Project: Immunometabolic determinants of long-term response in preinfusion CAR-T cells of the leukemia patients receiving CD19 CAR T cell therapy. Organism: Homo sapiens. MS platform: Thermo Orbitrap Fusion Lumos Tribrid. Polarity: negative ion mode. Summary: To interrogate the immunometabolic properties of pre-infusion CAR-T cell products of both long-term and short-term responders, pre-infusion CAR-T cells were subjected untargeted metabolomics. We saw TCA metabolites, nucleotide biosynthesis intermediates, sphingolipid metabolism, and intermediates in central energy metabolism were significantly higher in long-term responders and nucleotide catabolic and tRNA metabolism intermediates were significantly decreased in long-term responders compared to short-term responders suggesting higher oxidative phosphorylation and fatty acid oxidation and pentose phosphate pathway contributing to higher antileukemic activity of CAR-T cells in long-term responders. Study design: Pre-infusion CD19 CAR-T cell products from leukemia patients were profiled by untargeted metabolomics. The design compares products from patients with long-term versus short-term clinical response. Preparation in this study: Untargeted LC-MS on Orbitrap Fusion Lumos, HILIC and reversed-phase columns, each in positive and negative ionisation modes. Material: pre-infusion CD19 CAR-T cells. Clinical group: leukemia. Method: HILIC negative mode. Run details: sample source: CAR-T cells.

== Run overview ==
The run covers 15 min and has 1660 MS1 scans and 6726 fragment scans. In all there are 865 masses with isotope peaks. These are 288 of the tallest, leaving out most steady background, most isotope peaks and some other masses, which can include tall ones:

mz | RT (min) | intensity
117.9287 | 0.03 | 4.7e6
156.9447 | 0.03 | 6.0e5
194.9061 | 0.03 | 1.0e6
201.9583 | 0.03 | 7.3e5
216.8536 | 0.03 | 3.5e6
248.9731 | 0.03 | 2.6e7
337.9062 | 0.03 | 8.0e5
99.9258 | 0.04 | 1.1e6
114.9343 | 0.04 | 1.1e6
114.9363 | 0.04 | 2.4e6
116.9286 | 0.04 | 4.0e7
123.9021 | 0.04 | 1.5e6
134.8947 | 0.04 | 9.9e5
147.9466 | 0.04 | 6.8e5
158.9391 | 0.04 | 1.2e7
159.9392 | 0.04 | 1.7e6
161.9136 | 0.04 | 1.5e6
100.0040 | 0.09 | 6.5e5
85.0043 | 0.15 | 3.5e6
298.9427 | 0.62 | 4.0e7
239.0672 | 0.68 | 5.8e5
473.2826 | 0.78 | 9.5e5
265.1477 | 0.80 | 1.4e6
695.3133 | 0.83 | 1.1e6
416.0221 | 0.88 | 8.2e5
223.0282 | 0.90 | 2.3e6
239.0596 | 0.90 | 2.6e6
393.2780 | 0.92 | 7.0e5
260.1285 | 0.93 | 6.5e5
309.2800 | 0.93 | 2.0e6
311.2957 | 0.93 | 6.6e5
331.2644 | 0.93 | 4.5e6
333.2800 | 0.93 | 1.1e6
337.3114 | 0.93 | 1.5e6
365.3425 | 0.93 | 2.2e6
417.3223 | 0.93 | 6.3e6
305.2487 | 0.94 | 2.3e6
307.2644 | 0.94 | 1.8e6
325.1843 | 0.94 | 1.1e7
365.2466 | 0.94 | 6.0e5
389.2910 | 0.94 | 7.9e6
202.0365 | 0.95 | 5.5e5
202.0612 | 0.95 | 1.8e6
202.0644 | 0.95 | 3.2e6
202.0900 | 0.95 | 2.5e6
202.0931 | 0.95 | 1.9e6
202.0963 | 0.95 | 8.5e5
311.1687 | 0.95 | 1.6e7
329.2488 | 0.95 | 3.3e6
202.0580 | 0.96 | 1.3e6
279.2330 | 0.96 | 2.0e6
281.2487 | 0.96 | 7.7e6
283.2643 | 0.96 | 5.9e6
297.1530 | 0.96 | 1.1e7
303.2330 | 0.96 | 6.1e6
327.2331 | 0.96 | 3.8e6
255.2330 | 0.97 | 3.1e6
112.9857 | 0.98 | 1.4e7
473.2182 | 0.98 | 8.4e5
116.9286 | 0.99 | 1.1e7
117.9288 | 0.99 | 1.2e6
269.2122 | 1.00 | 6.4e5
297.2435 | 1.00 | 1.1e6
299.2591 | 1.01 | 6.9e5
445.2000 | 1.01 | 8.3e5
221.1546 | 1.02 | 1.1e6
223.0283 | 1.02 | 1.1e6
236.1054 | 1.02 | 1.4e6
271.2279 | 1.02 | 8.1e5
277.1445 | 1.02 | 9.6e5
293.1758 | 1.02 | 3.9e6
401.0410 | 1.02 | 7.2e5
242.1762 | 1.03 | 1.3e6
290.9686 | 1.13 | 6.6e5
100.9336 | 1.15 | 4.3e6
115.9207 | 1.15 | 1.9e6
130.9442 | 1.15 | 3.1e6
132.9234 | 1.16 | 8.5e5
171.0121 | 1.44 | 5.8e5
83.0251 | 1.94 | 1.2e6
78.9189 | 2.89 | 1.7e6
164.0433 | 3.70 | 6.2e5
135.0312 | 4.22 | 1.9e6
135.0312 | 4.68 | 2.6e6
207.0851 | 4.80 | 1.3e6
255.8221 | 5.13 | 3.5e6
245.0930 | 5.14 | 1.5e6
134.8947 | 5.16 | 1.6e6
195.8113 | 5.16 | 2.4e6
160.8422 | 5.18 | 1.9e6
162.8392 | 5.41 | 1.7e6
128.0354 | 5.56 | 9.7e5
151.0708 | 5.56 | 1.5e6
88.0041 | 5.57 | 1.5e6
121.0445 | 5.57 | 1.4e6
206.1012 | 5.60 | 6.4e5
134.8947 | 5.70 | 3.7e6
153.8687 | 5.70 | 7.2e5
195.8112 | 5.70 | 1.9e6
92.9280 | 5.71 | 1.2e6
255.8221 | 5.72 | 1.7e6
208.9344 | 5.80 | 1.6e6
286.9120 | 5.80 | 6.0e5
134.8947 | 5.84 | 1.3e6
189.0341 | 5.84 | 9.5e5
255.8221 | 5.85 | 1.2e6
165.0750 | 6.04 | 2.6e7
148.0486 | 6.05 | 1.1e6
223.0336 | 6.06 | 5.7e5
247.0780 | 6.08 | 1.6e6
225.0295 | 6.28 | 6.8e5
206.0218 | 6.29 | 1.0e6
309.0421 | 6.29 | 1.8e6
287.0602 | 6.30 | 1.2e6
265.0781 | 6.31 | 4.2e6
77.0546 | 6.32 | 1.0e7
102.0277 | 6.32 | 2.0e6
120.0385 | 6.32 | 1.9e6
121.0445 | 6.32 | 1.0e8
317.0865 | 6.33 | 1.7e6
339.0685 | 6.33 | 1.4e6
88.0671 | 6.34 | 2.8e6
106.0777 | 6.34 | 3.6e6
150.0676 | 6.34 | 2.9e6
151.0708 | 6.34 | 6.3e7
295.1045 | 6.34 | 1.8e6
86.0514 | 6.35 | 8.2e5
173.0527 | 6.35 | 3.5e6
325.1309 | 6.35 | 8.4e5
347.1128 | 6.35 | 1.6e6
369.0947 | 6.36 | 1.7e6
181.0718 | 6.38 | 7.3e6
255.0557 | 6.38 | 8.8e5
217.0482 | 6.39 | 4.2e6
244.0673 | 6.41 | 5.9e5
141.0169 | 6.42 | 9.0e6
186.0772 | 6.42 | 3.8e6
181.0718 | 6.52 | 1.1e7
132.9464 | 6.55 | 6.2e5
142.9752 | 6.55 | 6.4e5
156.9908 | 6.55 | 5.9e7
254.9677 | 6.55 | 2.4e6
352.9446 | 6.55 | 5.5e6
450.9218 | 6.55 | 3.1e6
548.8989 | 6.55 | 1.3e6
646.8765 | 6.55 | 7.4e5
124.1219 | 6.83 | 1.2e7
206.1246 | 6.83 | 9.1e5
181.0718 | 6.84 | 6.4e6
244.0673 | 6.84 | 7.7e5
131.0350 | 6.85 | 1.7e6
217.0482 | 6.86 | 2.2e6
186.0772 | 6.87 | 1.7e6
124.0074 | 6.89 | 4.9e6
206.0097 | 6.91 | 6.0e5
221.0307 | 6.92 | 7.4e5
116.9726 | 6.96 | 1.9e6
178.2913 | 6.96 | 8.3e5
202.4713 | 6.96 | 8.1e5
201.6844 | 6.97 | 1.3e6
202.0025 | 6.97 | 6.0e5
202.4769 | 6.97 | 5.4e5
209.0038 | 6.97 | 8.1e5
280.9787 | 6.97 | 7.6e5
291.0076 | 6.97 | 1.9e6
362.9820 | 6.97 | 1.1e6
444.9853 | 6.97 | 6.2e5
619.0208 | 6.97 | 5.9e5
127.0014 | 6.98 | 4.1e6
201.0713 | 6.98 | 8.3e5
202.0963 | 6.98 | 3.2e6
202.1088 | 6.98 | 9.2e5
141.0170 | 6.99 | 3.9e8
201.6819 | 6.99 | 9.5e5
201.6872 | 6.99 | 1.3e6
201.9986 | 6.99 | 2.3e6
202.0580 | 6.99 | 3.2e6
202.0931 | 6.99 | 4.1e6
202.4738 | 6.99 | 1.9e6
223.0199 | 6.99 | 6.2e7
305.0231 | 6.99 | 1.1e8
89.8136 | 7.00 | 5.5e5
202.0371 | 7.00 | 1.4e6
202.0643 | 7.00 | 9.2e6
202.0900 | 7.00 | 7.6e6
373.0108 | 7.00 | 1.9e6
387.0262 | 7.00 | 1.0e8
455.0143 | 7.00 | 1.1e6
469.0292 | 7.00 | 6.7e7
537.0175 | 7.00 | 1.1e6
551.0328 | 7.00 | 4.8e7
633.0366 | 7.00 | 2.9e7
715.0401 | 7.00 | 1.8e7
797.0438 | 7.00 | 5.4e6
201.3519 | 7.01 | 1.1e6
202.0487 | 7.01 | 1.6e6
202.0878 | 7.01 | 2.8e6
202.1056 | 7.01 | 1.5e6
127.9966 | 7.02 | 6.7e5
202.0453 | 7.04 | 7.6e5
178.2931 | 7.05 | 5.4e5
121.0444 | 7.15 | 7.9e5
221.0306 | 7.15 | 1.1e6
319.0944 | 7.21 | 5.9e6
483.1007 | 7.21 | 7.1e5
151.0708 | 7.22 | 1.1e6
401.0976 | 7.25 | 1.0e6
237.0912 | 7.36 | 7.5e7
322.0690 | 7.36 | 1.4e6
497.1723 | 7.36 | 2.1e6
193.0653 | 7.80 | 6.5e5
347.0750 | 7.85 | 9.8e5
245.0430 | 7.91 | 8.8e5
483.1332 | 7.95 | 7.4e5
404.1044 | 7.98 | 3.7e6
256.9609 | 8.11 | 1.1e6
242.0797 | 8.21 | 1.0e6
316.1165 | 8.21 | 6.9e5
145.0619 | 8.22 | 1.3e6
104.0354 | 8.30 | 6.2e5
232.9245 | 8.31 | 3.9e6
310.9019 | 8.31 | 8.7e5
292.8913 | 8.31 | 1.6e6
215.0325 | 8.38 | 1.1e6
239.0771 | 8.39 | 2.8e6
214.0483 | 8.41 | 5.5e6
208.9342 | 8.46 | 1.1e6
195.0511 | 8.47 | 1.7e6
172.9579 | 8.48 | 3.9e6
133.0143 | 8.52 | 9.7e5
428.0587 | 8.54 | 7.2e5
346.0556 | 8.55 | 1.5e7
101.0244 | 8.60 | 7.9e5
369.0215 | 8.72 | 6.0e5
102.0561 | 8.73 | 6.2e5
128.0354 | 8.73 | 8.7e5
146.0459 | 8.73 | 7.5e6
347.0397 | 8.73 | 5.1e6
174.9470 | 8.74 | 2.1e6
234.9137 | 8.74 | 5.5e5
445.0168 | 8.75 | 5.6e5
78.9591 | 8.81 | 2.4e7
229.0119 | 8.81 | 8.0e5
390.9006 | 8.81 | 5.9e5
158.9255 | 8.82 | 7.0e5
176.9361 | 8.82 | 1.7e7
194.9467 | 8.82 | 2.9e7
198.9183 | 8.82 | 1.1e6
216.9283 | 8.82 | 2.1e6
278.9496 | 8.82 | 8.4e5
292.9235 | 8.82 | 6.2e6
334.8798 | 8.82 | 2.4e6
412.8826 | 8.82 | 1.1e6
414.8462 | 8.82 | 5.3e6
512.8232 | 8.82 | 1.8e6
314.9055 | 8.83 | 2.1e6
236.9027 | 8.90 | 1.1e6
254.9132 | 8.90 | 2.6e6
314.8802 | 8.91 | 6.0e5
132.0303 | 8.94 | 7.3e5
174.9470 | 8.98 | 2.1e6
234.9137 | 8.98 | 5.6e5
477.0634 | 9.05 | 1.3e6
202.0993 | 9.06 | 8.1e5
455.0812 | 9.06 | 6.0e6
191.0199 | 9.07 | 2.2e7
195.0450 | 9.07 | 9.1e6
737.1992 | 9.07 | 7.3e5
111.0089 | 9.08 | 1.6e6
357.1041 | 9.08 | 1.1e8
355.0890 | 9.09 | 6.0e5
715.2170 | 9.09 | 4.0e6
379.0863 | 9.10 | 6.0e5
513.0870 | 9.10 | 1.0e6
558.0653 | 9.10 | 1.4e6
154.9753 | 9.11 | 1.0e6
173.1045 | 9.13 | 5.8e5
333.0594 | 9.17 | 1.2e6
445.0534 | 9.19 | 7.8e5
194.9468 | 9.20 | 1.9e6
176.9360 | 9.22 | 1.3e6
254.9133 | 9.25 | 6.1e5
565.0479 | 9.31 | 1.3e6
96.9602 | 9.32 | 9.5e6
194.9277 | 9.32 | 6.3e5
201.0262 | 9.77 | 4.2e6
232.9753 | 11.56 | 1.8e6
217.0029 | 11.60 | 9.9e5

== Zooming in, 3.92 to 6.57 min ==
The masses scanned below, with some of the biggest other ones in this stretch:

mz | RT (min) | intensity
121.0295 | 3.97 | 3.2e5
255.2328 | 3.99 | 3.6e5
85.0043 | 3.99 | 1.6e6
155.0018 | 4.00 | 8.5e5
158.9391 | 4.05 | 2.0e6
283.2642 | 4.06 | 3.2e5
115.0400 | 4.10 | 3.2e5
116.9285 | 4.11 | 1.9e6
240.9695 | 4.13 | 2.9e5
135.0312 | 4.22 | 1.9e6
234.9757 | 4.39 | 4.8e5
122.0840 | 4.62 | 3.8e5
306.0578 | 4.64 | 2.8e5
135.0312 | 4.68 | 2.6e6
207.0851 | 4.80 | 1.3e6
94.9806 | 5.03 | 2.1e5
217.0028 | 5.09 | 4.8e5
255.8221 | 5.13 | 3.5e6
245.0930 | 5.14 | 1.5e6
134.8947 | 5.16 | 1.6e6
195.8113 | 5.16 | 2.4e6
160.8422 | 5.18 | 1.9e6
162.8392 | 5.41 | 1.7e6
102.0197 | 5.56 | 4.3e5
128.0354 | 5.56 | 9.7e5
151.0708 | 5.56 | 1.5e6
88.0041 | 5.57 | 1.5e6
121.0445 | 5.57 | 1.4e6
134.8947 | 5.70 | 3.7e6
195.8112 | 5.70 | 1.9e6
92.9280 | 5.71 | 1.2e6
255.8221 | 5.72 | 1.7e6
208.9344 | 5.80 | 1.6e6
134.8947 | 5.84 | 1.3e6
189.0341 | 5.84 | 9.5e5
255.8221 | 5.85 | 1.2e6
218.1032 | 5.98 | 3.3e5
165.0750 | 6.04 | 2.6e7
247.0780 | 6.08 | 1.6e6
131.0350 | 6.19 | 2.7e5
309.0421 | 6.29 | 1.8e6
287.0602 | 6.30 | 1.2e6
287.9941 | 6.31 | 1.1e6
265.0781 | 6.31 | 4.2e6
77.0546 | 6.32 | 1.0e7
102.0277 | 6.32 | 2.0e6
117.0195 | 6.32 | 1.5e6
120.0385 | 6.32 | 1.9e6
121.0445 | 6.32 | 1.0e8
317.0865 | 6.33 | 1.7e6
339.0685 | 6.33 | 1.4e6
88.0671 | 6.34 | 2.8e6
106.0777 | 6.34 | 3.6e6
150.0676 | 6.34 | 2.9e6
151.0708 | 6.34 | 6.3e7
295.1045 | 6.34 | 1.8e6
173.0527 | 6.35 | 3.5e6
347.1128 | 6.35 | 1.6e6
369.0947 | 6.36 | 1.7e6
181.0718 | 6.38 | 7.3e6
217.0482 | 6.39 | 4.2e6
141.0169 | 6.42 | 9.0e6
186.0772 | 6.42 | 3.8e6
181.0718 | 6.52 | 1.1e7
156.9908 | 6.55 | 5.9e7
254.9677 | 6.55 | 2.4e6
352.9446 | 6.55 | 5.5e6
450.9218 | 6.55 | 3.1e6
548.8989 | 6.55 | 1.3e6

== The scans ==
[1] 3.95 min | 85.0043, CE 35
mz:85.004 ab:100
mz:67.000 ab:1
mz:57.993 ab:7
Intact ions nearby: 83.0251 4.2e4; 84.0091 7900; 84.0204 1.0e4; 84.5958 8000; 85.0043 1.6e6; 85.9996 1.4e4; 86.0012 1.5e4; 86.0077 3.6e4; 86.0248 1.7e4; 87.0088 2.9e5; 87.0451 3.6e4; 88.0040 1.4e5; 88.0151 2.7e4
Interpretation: Neutral losses: HCN to 57.993. C2HN2O2-; most likely C2H2N2O2 as [M-H]-. No structure assigned. This scan alone may not settle the call. Estimated probability 0.92.
Structure candidates for C2H2N2O2 [M-H]-, most likely first: 0.43 1-cyano-N-hydroxyformamide, N#CC(=O)NO; 0.06 Furoxan, [O-][n+]1ccno1; 0.51 none of these

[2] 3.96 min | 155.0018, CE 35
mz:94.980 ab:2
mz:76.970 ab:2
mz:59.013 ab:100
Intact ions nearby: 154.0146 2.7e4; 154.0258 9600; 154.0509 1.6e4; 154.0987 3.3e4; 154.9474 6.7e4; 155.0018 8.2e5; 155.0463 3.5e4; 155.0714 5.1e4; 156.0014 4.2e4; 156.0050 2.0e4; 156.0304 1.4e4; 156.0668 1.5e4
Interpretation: Ion formula probably C3H7O5S-. The call may need more than this one scan. Estimated probability 0.84.
Structure candidates for C3H8O5S [M-H]-, most likely first: 0.45 LLQ, O=S(=O)(O)CC(O)CO; 0.03 2,2-dihydroxypropane-1-sulfonic acid, CC(O)(O)CS(=O)(=O)O; 0.52 none of these

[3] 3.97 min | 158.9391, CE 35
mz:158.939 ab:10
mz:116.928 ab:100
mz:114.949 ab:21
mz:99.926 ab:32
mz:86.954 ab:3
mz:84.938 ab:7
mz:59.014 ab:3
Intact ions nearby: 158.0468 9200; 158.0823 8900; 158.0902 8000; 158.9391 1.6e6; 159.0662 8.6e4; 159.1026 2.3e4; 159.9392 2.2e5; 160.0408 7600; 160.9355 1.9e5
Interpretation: Likely inorganic or metal-containing ion. Estimated probability 0.80.

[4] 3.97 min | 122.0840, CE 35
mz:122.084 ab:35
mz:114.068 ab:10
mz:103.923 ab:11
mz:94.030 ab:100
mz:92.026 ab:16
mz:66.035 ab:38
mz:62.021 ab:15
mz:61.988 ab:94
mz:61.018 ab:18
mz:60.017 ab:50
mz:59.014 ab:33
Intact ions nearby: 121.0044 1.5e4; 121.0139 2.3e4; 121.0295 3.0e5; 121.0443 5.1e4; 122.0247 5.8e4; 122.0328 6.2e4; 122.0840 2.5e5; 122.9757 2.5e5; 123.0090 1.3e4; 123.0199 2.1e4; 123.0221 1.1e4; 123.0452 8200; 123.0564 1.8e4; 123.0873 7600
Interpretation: Small ions: 66.035 C4H4N-. Formula: undetermined. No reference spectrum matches.

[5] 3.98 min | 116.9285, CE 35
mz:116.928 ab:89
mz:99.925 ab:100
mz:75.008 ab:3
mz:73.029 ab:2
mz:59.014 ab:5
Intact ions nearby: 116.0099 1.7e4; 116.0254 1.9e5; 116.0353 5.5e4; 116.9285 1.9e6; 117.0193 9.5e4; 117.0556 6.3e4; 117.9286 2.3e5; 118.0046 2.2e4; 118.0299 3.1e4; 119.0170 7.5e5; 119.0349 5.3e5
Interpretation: Likely inorganic or metal-containing ion. This scan alone may not settle the call. Estimated probability 0.78.

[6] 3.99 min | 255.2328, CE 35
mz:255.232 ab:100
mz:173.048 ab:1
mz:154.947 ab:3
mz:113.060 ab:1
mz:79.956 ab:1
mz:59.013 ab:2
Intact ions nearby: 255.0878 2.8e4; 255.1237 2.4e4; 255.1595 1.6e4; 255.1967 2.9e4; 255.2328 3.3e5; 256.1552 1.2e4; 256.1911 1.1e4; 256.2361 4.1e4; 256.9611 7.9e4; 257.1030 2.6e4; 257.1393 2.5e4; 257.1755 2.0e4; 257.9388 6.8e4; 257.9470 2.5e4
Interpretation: Ion formula probably C16H31O2-.

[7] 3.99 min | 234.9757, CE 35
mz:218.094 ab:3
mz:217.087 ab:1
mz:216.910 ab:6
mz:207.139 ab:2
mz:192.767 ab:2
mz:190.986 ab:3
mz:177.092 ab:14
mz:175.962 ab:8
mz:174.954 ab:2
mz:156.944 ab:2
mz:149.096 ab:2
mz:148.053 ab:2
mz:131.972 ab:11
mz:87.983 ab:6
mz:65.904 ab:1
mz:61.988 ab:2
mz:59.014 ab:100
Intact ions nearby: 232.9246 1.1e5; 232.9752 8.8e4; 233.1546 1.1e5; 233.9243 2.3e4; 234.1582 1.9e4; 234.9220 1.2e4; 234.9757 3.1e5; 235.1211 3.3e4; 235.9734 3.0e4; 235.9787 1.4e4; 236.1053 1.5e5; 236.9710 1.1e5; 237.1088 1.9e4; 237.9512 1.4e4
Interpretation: Small ions: 59.014 C2H3O2-. Candidate ion formulas, none certain: C6H4ClN2O6- 0.22. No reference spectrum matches.

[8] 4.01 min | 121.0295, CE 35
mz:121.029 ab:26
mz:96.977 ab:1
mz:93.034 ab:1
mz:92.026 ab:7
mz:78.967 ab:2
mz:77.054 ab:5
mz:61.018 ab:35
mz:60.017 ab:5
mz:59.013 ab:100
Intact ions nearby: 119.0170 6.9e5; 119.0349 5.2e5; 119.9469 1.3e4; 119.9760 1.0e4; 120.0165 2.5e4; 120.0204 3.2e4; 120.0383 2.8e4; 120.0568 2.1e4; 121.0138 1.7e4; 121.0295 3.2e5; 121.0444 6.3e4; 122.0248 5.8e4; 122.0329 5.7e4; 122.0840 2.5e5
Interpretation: C7H5O2-; most likely C7H6O2 as [M-H]-. No structure assigned.

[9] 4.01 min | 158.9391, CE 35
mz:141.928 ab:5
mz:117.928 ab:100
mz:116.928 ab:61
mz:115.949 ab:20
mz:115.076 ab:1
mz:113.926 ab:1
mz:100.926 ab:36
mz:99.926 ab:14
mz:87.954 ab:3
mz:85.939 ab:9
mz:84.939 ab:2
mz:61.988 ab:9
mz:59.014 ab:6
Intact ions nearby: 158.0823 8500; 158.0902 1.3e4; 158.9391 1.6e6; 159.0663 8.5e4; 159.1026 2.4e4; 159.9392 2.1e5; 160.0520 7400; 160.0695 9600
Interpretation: Likely inorganic or metal-containing ion. Estimated probability 0.80.

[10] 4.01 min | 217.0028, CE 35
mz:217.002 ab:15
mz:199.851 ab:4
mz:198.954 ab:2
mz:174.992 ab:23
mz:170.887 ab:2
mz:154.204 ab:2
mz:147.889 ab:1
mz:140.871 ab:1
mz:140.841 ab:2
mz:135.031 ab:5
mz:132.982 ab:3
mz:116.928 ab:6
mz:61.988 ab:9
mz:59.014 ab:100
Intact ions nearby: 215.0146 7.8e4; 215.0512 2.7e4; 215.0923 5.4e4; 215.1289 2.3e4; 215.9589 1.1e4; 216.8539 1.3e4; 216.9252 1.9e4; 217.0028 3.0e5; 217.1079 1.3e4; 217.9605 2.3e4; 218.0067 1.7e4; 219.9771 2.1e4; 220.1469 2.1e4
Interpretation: Neutral losses: C2H2O to 174.992. Small ions: 135.031 C5H3N4O-, 59.014 C2H3O2-. Formula: undetermined. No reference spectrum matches.

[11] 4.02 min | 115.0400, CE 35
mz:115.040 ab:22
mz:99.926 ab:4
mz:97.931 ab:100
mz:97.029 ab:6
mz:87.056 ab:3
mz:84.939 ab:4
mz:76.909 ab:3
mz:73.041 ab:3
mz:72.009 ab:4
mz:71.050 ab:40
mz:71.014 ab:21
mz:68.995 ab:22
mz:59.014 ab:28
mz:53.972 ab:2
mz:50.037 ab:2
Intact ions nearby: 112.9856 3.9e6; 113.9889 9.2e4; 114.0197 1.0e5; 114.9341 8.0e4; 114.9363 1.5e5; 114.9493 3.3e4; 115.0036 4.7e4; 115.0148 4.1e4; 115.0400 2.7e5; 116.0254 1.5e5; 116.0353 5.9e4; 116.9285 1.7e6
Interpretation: Neutral losses: CO2 to 71.050. The ion is C5H7O3-. The spectrum may be mixed.

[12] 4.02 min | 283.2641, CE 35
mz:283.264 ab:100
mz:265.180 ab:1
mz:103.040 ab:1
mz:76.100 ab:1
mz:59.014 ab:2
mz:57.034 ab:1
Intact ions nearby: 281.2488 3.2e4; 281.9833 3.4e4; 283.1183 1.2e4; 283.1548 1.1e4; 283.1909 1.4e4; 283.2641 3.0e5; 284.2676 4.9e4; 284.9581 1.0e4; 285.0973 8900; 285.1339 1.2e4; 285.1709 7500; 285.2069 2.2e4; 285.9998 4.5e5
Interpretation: The ion is C18H35O2-.

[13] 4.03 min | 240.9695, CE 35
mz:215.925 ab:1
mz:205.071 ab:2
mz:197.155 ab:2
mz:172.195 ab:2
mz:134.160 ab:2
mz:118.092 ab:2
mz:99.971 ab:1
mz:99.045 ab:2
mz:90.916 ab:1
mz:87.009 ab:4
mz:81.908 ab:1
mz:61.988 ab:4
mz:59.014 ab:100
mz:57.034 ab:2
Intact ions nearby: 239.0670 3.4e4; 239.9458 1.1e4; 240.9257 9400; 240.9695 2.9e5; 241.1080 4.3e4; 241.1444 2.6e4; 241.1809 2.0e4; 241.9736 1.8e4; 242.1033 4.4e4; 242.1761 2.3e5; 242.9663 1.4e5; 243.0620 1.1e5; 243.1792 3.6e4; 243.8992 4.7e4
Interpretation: Candidate ion formulas, none certain: C5H6ClN2O5S- 0.08. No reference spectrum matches.

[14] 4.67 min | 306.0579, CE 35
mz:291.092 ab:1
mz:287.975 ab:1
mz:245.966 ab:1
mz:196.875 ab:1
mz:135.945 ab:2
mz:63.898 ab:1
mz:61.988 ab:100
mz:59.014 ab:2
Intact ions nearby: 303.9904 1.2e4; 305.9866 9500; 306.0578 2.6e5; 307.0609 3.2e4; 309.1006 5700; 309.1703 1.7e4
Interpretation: Formula only (level 4): ion C9H12N3O9-; adduct uncertain.

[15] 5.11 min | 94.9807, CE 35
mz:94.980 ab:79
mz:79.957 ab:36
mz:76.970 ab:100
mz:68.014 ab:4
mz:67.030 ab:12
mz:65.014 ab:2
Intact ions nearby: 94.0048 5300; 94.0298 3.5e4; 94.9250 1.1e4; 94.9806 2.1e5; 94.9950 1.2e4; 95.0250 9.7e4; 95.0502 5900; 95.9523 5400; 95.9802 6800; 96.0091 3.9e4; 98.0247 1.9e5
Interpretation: The ion is CH3O3S-. Possibly formed in the source. Estimated probability 0.94.

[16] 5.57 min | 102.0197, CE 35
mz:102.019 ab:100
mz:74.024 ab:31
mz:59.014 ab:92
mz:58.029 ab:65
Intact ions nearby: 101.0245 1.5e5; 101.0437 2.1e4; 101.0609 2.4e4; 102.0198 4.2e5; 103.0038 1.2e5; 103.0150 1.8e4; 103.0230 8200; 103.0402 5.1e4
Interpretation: C3H4NO3-; most likely C3H5NO3 as [M-H]-. No structure assigned. Estimated probability 0.97.
Structure candidates for C3H5NO3 [M-H]-, most likely first: 0.15 N-formyl-N-hydroxyacetamide, CC(=O)N(O)C=O; 0.09 N-formylglycine, O=CNCC(=O)O; 0.03 3-hydroxy-2-oxopropanamide, NC(=O)C(=O)CO (in silico); 0.73 none of these

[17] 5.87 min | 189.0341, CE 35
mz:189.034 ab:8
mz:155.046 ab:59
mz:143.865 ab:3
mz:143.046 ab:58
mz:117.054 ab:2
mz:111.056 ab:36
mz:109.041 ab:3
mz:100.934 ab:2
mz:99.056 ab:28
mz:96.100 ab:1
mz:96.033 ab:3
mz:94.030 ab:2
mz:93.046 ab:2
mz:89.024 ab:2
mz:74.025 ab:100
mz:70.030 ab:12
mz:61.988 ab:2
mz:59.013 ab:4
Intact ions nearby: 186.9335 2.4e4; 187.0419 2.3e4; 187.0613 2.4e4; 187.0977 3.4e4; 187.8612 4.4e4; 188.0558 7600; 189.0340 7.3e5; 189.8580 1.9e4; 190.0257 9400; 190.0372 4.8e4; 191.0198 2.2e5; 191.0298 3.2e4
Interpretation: The ion is C6H9N2O3S-. Estimated probability 1.00.

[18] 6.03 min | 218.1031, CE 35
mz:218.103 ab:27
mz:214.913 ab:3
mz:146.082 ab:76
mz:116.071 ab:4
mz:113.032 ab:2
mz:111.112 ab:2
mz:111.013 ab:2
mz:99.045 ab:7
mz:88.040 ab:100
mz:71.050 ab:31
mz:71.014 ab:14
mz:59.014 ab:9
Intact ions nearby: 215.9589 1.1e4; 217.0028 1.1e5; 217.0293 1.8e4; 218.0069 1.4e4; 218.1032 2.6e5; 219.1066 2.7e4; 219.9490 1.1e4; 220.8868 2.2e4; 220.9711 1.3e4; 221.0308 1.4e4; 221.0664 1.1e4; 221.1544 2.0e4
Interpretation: Neutral formula C9H17NO5 ([M-H]-); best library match pantothenic acid, SMILES CC(C)(CO)C(O)C(=O)NCCC(=O)O.

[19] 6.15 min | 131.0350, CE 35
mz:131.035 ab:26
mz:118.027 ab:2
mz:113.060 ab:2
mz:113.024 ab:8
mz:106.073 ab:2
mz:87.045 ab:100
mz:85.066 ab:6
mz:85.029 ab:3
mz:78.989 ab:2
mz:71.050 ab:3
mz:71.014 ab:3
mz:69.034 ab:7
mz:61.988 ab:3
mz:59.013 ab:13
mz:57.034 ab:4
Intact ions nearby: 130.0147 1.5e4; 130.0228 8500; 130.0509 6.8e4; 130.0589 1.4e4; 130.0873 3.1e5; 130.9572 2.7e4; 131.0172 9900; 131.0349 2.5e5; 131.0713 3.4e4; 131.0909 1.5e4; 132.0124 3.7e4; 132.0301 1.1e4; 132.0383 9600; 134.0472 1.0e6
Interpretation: The ion is C5H7O4-. Estimated probability 1.00.

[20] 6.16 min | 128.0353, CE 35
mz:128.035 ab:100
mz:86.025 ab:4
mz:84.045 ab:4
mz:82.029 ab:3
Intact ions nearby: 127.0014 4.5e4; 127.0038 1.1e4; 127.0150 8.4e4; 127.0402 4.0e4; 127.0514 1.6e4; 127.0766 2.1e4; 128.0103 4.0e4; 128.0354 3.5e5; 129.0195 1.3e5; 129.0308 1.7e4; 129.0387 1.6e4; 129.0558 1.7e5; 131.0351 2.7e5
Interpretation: The ion is C5H6NO3-. Estimated probability 1.00. Likely class: Carboxylic acids and derivatives.

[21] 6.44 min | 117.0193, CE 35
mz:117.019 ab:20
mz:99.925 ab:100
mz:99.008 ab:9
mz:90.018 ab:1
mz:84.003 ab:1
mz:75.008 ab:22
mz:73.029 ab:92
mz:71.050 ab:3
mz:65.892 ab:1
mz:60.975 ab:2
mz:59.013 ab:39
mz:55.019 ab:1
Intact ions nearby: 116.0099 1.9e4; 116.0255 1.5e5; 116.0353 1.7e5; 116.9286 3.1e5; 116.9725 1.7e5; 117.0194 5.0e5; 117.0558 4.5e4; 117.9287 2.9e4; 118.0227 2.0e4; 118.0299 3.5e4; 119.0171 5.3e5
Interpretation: Neutral losses: CO2 to 73.029. [M-H]- of C4H6O4; best candidate, uncertain: Succinic acid, O=C(O)CCC(=O)O. Estimated probability 0.63. The spectrum may be mixed.
Structure candidates for C4H6O4 [M-H]-, most likely first: 0.63 Succinic acid, O=C(O)CCC(=O)O; 0.37 none of these

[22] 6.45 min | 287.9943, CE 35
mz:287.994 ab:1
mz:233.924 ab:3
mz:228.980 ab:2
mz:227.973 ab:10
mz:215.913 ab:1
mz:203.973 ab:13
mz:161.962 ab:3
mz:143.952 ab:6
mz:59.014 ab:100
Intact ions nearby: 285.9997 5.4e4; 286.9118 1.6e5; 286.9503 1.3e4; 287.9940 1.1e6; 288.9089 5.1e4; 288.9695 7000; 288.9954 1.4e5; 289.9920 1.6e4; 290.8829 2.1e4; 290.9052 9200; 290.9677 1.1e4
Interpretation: Small ions: 59.014 C2H3O2-. Candidate ion formulas, none certain: C8H8N3O5P2- 0.62. If right, neutral C8H9N3O5P2, [M-H]-. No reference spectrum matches.

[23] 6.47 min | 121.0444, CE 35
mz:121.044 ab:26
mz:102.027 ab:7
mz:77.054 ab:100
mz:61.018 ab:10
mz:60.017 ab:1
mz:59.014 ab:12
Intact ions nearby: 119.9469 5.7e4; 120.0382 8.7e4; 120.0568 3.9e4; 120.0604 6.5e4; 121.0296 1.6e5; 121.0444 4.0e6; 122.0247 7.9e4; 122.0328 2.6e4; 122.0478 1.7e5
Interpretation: Neutral losses: CO2 to 77.054. Formula: undetermined. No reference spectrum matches.

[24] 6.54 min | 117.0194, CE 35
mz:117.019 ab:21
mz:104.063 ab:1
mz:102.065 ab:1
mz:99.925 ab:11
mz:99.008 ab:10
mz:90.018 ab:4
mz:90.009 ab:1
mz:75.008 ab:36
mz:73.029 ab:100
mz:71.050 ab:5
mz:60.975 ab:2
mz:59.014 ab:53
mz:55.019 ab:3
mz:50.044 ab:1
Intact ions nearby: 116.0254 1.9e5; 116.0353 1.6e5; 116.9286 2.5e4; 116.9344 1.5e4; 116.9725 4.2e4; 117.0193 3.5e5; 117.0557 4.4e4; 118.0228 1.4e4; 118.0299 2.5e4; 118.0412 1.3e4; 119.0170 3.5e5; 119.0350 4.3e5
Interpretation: Neutral losses: C2H2O to 75.008, CO2 to 73.029. [M-H]- of C4H6O4; best candidate, uncertain: Succinic acid, O=C(O)CCC(=O)O. Estimated probability 0.63.
Structure candidates for C4H6O4 [M-H]-, most likely first: 0.63 Succinic acid, O=C(O)CCC(=O)O; 0.37 none of these

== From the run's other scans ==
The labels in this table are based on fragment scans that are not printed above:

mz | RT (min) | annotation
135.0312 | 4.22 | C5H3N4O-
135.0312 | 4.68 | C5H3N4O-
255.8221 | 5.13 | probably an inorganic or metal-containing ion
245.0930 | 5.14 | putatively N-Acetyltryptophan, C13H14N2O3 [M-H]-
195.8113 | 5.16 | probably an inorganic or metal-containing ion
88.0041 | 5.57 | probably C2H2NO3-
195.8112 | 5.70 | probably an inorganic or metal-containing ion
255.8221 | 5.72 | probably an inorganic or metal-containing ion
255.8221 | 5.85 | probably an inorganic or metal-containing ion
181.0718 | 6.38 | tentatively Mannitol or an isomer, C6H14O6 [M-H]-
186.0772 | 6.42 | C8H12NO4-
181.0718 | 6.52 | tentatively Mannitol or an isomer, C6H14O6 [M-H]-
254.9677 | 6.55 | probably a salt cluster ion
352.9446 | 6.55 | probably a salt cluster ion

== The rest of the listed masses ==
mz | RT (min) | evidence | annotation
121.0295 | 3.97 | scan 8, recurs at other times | probably C7H6O2 [M-H]- (perhaps background, or a peak's tail)
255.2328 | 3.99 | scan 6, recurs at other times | tentatively C16H31O2- (perhaps background, or a peak's tail)
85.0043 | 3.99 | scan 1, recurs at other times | probably C2H2N2O2 [M-H]- (perhaps background, or a peak's tail)
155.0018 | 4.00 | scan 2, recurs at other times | tentatively C3H7O5S- (perhaps background, or a peak's tail)
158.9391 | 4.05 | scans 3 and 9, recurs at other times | probably an inorganic or metal-containing ion (perhaps background, or a peak's tail)
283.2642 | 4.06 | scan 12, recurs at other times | probably C18H35O2- (perhaps background, or a peak's tail)
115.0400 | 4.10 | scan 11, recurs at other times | probably C5H7O3- (the spectrum may be mixed) (perhaps background, or a peak's tail)
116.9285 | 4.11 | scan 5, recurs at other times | probably an inorganic or metal-containing ion (perhaps background, or a peak's tail)
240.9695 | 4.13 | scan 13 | unlabelled
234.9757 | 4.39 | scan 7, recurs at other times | unlabelled (perhaps background, or a peak's tail)
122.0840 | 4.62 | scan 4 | unlabelled
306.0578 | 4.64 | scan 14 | C9H12N3O9-
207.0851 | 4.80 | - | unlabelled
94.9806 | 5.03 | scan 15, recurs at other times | probably CH3O3S- (perhaps background, or a peak's tail)
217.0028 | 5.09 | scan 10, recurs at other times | unlabelled (perhaps background, or a peak's tail)
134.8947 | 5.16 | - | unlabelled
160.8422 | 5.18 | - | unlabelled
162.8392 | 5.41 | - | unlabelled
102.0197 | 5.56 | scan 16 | probably C3H5NO3 [M-H]-
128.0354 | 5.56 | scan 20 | C5H6NO3-
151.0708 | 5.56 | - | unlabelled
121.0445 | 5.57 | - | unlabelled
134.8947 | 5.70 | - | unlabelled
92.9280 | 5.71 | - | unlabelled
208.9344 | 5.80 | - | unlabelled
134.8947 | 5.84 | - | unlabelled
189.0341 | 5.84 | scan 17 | C6H9N2O3S-
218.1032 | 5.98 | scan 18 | putatively pantothenic acid, C9H17NO5 [M-H]-
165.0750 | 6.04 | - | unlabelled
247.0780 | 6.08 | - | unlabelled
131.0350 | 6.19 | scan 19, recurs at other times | C5H7O4- (perhaps background, or a peak's tail)
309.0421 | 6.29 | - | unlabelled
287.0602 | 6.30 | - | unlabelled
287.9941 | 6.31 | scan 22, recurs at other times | unlabelled (perhaps background, or a peak's tail)
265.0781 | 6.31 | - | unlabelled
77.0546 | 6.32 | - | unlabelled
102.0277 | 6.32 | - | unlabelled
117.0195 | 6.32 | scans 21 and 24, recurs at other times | tentatively Succinic acid, C4H6O4 [M-H]- (the spectrum may be mixed) (perhaps background, or a peak's tail)
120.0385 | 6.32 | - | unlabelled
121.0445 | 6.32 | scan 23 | unlabelled
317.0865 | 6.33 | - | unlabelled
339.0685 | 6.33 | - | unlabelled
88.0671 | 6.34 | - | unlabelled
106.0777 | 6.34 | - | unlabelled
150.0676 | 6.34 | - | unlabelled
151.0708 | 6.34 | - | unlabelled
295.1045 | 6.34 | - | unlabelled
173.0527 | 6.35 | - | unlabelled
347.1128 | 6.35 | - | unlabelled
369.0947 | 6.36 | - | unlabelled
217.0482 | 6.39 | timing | probably [M+Cl]- of the molecule that gives 181.0718 (tentatively Mannitol or an isomer)
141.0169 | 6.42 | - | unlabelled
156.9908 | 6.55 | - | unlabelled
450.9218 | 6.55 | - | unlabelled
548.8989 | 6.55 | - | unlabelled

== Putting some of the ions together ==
- At 6.38 min, 2 masses probably come from one molecule, tentatively Mannitol or an isomer (C6H14O6): 181.0718 [M-H]- and 217.0482 [M+Cl]-.